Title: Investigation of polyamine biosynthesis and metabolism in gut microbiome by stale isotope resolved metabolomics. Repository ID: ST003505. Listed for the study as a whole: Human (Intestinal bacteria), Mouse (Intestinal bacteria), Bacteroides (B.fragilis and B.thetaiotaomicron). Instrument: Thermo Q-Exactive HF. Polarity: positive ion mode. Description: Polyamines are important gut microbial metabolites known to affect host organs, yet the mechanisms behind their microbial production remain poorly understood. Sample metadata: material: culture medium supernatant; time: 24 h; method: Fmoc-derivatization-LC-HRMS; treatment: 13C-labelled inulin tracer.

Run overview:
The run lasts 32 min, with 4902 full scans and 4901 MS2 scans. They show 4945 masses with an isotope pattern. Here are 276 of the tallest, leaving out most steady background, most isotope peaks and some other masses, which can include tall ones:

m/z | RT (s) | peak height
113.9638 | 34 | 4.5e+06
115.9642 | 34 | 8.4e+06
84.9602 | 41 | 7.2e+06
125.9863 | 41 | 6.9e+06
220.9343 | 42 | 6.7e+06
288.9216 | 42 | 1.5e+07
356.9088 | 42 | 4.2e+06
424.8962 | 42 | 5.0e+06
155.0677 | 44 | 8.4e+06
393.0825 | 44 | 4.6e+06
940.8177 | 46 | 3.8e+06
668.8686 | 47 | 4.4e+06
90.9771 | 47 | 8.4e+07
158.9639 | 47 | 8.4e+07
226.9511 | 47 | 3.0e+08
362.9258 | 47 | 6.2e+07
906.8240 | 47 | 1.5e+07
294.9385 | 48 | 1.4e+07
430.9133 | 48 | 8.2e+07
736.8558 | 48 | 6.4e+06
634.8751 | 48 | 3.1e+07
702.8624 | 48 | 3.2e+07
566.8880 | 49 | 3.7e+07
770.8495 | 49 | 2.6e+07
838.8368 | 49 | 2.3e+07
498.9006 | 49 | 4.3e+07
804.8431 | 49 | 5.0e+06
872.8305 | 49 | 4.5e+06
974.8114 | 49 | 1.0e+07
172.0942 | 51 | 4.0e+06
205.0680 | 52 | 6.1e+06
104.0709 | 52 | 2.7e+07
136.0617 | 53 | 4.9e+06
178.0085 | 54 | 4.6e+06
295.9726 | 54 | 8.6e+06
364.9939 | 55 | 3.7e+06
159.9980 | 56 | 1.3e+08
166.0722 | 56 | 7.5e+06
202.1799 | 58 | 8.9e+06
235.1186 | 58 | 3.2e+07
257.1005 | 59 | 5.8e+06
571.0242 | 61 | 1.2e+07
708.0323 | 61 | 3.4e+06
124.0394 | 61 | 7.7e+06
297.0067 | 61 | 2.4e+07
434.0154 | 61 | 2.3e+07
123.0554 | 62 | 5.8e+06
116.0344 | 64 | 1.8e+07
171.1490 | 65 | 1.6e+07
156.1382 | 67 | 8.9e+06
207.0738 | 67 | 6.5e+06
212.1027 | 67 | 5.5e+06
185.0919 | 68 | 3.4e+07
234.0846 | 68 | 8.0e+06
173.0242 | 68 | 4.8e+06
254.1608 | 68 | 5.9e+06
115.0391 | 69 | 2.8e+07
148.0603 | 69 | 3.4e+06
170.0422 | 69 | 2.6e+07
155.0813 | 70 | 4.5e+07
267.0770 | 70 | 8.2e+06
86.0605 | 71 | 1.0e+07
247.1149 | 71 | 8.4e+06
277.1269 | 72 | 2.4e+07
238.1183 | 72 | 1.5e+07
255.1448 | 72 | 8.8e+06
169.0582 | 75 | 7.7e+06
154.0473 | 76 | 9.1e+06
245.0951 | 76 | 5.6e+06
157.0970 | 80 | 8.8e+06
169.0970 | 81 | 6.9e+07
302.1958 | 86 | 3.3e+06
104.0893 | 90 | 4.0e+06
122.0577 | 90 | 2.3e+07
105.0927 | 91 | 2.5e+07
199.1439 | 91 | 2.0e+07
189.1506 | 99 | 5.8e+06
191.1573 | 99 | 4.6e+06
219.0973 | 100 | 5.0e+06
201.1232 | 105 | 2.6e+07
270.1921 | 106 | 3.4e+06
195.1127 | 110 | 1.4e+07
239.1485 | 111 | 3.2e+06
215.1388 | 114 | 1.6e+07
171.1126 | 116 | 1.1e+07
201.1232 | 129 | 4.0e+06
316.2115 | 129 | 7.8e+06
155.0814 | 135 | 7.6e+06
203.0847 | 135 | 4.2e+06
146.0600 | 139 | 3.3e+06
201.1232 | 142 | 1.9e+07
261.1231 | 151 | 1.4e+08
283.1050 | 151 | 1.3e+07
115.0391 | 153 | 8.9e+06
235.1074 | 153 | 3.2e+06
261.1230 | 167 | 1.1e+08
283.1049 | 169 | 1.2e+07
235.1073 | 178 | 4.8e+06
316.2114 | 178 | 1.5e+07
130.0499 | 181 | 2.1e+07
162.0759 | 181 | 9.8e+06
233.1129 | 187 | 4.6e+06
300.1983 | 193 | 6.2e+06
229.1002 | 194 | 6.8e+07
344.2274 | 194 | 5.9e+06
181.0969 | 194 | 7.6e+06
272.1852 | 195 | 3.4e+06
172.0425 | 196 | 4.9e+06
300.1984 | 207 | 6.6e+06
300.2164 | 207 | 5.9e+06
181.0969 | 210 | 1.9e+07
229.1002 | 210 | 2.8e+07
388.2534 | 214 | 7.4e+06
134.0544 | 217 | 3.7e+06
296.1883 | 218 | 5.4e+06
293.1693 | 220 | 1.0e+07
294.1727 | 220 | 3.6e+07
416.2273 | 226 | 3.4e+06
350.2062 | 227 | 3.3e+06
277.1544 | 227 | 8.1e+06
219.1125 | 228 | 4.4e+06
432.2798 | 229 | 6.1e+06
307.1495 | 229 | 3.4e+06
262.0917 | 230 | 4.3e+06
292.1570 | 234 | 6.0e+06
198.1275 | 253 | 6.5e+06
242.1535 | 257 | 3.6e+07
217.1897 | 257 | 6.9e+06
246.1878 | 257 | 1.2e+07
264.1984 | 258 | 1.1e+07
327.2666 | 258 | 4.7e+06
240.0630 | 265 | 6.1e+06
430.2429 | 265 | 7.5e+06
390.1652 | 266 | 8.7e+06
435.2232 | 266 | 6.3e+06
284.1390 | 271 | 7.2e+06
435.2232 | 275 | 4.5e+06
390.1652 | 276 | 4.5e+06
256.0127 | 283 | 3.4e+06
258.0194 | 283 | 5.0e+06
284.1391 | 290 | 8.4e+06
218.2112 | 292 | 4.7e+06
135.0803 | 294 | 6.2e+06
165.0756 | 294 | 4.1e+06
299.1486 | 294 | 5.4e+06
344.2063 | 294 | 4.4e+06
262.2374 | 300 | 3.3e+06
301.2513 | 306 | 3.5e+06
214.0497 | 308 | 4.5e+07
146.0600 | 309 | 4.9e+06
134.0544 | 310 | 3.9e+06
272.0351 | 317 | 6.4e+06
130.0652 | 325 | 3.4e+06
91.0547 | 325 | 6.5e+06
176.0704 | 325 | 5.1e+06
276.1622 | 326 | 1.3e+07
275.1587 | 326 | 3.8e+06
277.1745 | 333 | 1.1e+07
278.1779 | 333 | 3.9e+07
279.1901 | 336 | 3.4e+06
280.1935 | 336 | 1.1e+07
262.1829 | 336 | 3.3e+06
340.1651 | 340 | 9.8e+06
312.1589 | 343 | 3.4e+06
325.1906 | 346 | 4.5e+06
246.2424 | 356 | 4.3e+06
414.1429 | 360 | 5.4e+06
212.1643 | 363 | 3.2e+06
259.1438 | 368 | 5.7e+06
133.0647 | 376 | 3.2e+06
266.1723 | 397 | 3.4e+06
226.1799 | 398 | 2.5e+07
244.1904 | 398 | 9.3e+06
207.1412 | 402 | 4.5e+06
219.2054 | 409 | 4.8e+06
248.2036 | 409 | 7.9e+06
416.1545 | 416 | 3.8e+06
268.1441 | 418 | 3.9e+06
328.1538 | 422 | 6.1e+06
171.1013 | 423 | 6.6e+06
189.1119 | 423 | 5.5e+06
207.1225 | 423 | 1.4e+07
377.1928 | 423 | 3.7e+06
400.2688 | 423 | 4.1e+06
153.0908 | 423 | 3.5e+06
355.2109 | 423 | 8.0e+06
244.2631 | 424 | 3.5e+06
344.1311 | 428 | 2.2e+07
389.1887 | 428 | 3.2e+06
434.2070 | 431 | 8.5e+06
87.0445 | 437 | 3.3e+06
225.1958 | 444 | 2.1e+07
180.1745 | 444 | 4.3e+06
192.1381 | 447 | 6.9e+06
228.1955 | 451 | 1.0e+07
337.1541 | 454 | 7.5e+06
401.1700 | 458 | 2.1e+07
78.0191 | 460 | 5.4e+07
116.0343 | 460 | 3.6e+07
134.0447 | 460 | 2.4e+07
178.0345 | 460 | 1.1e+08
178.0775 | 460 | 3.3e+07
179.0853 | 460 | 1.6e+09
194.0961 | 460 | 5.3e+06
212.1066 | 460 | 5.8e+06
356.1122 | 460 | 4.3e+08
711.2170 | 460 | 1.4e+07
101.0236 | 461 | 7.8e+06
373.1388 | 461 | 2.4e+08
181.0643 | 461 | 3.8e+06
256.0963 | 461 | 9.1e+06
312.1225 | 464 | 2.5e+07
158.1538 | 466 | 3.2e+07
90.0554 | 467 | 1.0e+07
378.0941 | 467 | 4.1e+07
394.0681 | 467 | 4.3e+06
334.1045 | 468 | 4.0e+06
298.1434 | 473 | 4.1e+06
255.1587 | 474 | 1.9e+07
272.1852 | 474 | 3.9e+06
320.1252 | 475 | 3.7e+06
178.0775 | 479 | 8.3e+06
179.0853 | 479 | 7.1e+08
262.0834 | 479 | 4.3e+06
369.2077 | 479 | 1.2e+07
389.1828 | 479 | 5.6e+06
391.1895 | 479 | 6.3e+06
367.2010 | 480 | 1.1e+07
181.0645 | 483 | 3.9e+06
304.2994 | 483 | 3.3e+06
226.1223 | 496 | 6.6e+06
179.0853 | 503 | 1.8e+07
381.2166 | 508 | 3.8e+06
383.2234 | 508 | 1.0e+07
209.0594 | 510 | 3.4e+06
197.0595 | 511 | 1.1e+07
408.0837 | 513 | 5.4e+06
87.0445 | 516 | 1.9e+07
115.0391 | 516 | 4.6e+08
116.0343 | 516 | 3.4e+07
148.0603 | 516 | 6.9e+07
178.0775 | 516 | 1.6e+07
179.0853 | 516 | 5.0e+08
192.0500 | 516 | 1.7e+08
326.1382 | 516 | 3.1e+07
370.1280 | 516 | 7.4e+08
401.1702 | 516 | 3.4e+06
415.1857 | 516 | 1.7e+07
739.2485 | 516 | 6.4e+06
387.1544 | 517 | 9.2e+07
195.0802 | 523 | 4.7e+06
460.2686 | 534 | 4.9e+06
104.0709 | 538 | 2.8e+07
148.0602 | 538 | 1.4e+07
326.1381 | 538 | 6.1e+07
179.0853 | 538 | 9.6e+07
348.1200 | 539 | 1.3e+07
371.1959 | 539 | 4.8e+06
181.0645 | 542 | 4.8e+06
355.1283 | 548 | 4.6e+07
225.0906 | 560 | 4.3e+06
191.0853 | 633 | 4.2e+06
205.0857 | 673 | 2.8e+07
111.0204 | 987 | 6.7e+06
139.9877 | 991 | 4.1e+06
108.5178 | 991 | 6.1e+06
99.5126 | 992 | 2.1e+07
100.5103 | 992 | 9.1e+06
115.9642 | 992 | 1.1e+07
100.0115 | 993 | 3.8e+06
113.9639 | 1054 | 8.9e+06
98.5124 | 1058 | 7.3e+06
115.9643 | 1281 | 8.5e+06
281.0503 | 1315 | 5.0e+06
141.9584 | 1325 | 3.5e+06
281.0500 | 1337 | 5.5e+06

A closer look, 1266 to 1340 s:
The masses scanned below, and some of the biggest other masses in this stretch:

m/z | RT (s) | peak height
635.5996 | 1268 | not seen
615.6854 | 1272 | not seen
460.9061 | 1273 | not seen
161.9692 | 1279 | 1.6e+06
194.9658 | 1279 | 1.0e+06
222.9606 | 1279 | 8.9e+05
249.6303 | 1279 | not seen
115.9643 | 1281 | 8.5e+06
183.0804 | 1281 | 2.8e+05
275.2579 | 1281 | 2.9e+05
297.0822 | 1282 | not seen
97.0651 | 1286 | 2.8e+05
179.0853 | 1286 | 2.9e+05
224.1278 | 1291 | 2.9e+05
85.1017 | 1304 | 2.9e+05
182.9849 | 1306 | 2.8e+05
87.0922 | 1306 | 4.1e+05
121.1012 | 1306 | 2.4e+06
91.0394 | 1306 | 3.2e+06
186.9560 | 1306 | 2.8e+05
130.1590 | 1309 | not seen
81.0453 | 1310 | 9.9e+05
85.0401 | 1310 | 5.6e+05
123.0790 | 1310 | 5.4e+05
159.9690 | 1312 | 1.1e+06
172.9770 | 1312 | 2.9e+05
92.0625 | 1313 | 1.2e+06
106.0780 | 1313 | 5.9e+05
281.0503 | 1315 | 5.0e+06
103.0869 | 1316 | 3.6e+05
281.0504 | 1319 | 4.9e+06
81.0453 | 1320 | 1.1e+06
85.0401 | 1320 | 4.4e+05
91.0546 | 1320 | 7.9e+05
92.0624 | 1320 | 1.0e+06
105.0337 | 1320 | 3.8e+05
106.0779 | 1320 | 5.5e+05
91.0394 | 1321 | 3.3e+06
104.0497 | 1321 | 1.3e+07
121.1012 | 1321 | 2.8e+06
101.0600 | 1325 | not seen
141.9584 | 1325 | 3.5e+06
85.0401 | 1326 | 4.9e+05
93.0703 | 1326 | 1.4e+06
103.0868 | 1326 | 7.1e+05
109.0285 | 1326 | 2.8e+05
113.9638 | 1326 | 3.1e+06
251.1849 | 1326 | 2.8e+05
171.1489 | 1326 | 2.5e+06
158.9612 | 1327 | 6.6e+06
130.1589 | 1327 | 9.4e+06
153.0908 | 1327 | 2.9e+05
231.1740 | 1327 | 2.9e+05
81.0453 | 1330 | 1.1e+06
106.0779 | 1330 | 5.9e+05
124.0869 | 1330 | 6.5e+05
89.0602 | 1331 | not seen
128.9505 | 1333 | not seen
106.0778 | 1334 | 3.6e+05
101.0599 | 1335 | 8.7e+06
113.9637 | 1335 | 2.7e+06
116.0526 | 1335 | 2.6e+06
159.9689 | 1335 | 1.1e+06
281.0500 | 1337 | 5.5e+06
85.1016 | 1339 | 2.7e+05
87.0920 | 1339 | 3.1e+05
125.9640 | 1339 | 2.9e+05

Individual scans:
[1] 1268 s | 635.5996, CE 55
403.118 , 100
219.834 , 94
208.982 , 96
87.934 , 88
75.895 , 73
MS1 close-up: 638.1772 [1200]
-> Likely inorganic or metal-containing ion.

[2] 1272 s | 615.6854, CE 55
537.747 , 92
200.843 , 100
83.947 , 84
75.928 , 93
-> Likely inorganic or metal-containing ion.

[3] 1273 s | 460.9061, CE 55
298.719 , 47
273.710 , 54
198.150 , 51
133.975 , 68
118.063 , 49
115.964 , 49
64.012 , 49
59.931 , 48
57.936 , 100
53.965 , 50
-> Likely inorganic or metal-containing ion.

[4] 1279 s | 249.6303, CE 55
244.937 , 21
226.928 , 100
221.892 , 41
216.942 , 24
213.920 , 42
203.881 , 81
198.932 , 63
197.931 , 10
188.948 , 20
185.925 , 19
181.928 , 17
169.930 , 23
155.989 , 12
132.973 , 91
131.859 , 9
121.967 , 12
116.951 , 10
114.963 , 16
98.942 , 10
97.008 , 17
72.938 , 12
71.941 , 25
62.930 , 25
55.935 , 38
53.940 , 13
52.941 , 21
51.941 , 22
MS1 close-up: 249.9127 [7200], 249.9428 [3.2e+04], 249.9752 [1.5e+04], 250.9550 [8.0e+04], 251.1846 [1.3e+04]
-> Likely inorganic or metal-containing ion.

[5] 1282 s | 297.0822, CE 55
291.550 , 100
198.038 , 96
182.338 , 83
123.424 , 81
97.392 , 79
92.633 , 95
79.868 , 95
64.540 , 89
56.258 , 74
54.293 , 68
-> Likely siloxane background ion. A better scan would help confirm this.

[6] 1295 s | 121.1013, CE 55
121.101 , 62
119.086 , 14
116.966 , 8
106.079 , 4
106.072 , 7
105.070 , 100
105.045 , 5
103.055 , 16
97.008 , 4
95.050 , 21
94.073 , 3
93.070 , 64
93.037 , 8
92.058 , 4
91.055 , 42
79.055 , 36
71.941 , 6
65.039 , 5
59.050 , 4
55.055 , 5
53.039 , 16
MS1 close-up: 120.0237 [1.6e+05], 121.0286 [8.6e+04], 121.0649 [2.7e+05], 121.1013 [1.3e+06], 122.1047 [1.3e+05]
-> The ion is C9H13+. Likely class: Benzene and substituted derivatives.
Annotated peaks:
  m/z 53.039 C4H5+ (C5H8 lost)
  m/z 55.055 C4H7+ (C5H6 lost)
  m/z 65.039 C5H5+ (C4H8 lost)
  m/z 79.055 C6H7+ (C3H6 lost)
  m/z 91.055 C7H7+ (C2H6 lost)
  m/z 93.070 C7H9+ (C2H4 lost)
  m/z 105.070 C8H9+ (CH4 lost)
  m/z 121.101 C9H13+ (precursor)

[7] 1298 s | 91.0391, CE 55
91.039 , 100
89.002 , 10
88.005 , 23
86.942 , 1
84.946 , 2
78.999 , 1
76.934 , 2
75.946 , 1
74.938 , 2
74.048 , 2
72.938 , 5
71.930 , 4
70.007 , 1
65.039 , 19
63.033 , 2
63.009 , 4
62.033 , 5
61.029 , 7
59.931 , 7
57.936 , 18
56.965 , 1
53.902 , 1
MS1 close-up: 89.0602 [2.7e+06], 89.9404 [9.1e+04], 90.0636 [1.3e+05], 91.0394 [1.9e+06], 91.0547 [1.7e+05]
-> Best ion formula, uncertain: C3H7O3+. This spectrum alone may not be enough to confirm it.

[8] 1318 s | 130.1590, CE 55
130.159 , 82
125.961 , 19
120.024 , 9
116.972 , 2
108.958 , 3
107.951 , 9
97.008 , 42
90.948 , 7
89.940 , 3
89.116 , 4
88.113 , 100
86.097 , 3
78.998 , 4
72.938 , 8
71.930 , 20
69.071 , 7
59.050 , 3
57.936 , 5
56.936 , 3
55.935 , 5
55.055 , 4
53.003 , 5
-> The ion is C8H20N+. Likely class: Organonitrogen compounds.
Annotated peaks:
  m/z 55.055 C4H7+
  m/z 69.071 C5H9+
  m/z 88.113 C5H14N+ (C3H6 lost)
  m/z 130.159 C8H20N+ (precursor)

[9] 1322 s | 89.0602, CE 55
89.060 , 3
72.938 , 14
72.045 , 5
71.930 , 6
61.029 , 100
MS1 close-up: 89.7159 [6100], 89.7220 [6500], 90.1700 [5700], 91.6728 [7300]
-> C4H9O2+; most likely C4H8O2 as [M+H]+. No structure assigned.
Possible structures for C4H8O2 [M+H]+ (probability):
  24% Ethyl acetate, CCOC(C)=O
  5% 2-methyloxetan-2-ol, CC1(O)CCO1
  4% 2-methoxy-3-methyloxirane, COC1OC1C
  67% other
Annotated peaks:
  m/z 61.029 C2H5O2+ (C2H4 lost)
  m/z 89.060 C4H9O2+ (precursor)

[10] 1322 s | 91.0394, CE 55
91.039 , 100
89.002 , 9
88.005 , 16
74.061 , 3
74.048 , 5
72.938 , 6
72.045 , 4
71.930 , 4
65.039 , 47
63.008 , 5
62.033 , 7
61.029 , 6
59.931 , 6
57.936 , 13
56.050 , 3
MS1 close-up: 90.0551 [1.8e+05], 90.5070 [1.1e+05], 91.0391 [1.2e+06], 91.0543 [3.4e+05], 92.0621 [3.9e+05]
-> Neutral losses: C2H4 to 63.008, CH2O to 61.029. No formula scored well. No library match.

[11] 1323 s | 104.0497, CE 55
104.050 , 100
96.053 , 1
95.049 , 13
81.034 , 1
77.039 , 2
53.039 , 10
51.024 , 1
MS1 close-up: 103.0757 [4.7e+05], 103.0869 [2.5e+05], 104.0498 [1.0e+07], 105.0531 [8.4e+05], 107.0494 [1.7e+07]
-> The ion is C7H6N+.

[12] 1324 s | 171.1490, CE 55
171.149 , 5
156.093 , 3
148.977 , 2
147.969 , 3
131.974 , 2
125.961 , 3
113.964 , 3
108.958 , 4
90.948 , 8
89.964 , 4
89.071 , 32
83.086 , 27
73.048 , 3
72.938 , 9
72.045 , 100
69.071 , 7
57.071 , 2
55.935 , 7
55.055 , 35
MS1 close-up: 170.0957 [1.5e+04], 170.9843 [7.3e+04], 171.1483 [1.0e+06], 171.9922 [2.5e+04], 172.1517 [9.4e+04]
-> C9H19N2O+; most likely C9H18N2O as [M+H]+. No structure assigned.
Possible structures for C9H18N2O [M+H]+ (probability):
  25% 3-Cyclohexyl-1,1-dimethylurea, CN(C)C(=O)NC1CCCCC1
  75% other
Annotated peaks:
  m/z 55.055 C4H7+ (C5H12N2O lost)
  m/z 69.071 C5H9+ (C4H10N2O lost)
  m/z 72.045 C3H6NO+ (C6H13N lost)
  m/z 83.086 C6H11+ (C3H8N2O lost)
  m/z 89.071 C3H9N2O+ (C6H10 lost)
  m/z 171.149 C9H19N2O+ (precursor)

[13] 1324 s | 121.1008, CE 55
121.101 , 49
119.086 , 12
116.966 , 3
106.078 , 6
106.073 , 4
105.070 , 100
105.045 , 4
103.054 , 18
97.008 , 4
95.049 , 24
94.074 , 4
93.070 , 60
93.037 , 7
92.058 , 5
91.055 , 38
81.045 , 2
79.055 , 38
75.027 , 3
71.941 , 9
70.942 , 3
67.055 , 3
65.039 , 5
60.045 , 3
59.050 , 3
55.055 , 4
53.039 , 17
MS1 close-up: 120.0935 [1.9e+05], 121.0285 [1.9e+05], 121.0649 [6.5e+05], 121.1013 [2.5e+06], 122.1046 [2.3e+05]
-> The ion is C9H13+. Likely class: Benzene and substituted derivatives.
Annotated peaks:
  m/z 53.039 C4H5+ (C5H8 lost)
  m/z 65.039 C5H5+ (C4H8 lost)
  m/z 79.055 C6H7+ (C3H6 lost)
  m/z 91.055 C7H7+ (C2H6 lost)
  m/z 93.070 C7H9+ (C2H4 lost)
  m/z 105.070 C8H9+ (CH4 lost)
  m/z 121.101 C9H13+ (precursor)

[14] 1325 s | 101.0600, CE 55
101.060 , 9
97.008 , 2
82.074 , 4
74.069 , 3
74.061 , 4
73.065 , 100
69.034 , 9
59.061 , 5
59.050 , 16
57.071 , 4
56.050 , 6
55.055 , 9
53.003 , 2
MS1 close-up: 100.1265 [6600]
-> Best ion formula, uncertain: C5H9O2+.
Possible structures for C5H8O2 [M+H]+ (probability):
  29% Acetylacetone, CC(=O)CC(C)=O
  71% other
Annotated peaks:
  m/z 55.055 C4H7+ (CH2O2 lost)
  m/z 59.050 C3H7O+ (C2H2O lost)
  m/z 69.034 C4H5O+ (CH4O lost)
  m/z 73.065 C4H9O+ (CO lost)
  m/z 101.060 C5H9O2+ (precursor)

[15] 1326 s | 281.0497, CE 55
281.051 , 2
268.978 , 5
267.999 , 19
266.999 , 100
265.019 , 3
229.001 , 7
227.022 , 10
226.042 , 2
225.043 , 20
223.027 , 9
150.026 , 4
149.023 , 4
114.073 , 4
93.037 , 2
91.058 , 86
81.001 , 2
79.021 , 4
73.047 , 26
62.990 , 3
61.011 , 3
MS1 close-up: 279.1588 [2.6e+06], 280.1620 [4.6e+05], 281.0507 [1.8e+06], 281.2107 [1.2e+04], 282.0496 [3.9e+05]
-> Likely siloxane background ion.

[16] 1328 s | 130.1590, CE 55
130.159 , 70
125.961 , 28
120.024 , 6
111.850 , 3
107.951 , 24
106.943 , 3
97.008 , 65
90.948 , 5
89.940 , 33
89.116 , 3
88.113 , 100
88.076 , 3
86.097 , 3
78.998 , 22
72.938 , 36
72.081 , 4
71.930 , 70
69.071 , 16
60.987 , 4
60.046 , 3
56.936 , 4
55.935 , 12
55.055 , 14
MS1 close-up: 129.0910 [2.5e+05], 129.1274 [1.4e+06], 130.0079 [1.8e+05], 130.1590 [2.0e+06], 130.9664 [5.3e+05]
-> The ion is C8H20N+. Some main peaks are unassigned, so the spectrum may be mixed.

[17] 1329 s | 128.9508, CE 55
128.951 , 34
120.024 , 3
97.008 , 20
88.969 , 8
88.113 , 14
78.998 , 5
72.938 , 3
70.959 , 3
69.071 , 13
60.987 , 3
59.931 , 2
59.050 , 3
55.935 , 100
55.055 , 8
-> Likely iron adduct ion: FeC2H3NO2+.

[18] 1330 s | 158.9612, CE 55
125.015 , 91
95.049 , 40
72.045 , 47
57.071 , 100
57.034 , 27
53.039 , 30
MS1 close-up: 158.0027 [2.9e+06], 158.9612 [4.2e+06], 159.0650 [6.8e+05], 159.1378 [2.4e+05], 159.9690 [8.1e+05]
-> Likely inorganic or metal-containing ion. A better scan would help confirm this.

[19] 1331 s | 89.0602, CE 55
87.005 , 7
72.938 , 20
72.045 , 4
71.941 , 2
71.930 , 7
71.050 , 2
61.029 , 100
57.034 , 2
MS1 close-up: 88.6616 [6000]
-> C4H9O2+; most likely C4H8O2 as [M+H]+. No structure assigned.
Possible structures for C4H8O2 [M+H]+ (probability):
  24% Ethyl acetate, CCOC(C)=O
  5% 2-methyloxetan-2-ol, CC1(O)CCO1
  4% 2-methoxy-3-methyloxirane, COC1OC1C
  67% other
Annotated peaks:
  m/z 61.029 C2H5O2+ (C2H4 lost)

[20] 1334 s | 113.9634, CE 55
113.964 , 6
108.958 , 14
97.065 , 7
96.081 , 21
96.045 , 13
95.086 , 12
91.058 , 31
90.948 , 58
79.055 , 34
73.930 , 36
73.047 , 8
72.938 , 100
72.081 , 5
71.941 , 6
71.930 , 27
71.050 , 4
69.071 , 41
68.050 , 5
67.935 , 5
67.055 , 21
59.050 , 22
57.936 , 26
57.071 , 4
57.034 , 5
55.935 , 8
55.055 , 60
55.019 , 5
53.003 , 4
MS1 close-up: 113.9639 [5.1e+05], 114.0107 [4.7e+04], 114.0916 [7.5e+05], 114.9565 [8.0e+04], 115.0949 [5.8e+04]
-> No formula scored well. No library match. The spectrum may be mixed.

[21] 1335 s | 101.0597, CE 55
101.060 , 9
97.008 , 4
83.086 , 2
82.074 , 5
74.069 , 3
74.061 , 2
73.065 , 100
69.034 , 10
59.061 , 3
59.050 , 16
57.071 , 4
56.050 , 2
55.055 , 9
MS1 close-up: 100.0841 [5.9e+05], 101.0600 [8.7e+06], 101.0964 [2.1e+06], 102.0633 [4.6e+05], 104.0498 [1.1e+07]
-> Best ion formula, uncertain: C5H9O2+.
Possible structures for C5H8O2 [M+H]+ (probability):
  29% Acetylacetone, CC(=O)CC(C)=O
  71% other
Annotated peaks:
  m/z 55.055 C4H7+ (CH2O2 lost)
  m/z 57.071 C4H9+ (CO2 lost)
  m/z 59.050 C3H7O+ (C2H2O lost)
  m/z 69.034 C4H5O+ (CH4O lost)
  m/z 73.065 C4H9O+ (CO lost)
  m/z 101.060 C5H9O2+ (precursor)

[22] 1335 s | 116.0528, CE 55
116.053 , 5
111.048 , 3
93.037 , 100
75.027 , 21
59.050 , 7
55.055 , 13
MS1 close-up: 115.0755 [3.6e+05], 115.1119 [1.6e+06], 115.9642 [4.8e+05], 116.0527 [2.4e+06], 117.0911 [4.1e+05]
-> Likely aluminium adduct ion: AlC3H9N2O+.

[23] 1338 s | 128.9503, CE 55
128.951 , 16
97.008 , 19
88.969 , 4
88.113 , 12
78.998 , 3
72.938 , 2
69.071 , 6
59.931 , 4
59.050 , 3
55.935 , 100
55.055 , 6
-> Likely iron adduct ion: FeC2H3NO2+.

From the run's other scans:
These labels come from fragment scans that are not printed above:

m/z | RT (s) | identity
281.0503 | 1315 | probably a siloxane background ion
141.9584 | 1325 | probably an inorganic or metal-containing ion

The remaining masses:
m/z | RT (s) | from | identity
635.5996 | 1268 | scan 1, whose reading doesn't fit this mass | unassigned
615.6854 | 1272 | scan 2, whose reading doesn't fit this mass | unassigned
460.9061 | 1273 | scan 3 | probably an inorganic or metal-containing ion (not in the survey scan, so doubtful)
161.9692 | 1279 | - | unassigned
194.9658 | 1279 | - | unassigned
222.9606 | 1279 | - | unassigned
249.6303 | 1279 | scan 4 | probably an inorganic or metal-containing ion (not in the survey scan, so doubtful)
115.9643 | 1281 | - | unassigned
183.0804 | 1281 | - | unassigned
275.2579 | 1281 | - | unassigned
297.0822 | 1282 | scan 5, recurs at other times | probably a siloxane background ion (not in the survey scan, so doubtful) (perhaps background, or a peak's tail)
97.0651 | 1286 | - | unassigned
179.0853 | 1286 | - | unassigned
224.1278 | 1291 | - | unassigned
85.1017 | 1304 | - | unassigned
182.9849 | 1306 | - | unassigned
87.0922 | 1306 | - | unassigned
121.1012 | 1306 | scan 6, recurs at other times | C9H13+ (perhaps background, or a peak's tail)
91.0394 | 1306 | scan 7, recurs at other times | tentatively C3H7O3+ (perhaps background, or a peak's tail)
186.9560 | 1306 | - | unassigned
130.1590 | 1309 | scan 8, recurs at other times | C8H20N+ (not in the survey scan, so doubtful) (perhaps background, or a peak's tail)
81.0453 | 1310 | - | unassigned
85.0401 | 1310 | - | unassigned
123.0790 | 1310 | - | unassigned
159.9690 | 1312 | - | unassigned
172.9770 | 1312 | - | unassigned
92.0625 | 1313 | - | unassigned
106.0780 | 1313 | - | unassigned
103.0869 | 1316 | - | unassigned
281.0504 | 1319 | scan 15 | probably a siloxane background ion
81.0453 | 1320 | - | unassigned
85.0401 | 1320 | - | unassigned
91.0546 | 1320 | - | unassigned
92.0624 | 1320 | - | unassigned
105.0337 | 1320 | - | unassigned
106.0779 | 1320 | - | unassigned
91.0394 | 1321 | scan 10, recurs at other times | unassigned (perhaps background, or a peak's tail)
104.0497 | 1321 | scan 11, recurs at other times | probably C7H6N+ (perhaps background, or a peak's tail)
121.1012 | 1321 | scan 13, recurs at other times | C9H13+ (perhaps background, or a peak's tail)
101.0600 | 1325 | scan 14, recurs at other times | tentatively C5H9O2+ (not in the survey scan, so doubtful) (perhaps background, or a peak's tail)
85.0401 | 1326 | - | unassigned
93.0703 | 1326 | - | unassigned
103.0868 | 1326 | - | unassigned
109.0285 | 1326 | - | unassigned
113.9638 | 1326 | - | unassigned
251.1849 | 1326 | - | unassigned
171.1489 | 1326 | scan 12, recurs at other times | probably C9H18N2O [M+H]+ (perhaps background, or a peak's tail)
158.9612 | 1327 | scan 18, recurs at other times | probably an inorganic or metal-containing ion (perhaps background, or a peak's tail)
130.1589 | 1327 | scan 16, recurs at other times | probably C8H20N+ (the spectrum may be mixed) (perhaps background, or a peak's tail)
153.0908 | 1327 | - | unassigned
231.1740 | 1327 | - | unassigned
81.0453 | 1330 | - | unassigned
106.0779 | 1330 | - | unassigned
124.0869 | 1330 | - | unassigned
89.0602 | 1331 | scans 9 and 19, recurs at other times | probably C4H8O2 [M+H]+ (not in the survey scan, so doubtful) (perhaps background, or a peak's tail)
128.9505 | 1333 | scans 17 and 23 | probably an iron adduct ion (not in the survey scan, so doubtful)
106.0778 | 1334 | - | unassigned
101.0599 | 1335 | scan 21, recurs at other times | tentatively C5H9O2+ (perhaps background, or a peak's tail)
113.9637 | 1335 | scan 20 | unassigned
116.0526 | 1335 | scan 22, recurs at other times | probably an aluminium adduct ion (perhaps background, or a peak's tail)
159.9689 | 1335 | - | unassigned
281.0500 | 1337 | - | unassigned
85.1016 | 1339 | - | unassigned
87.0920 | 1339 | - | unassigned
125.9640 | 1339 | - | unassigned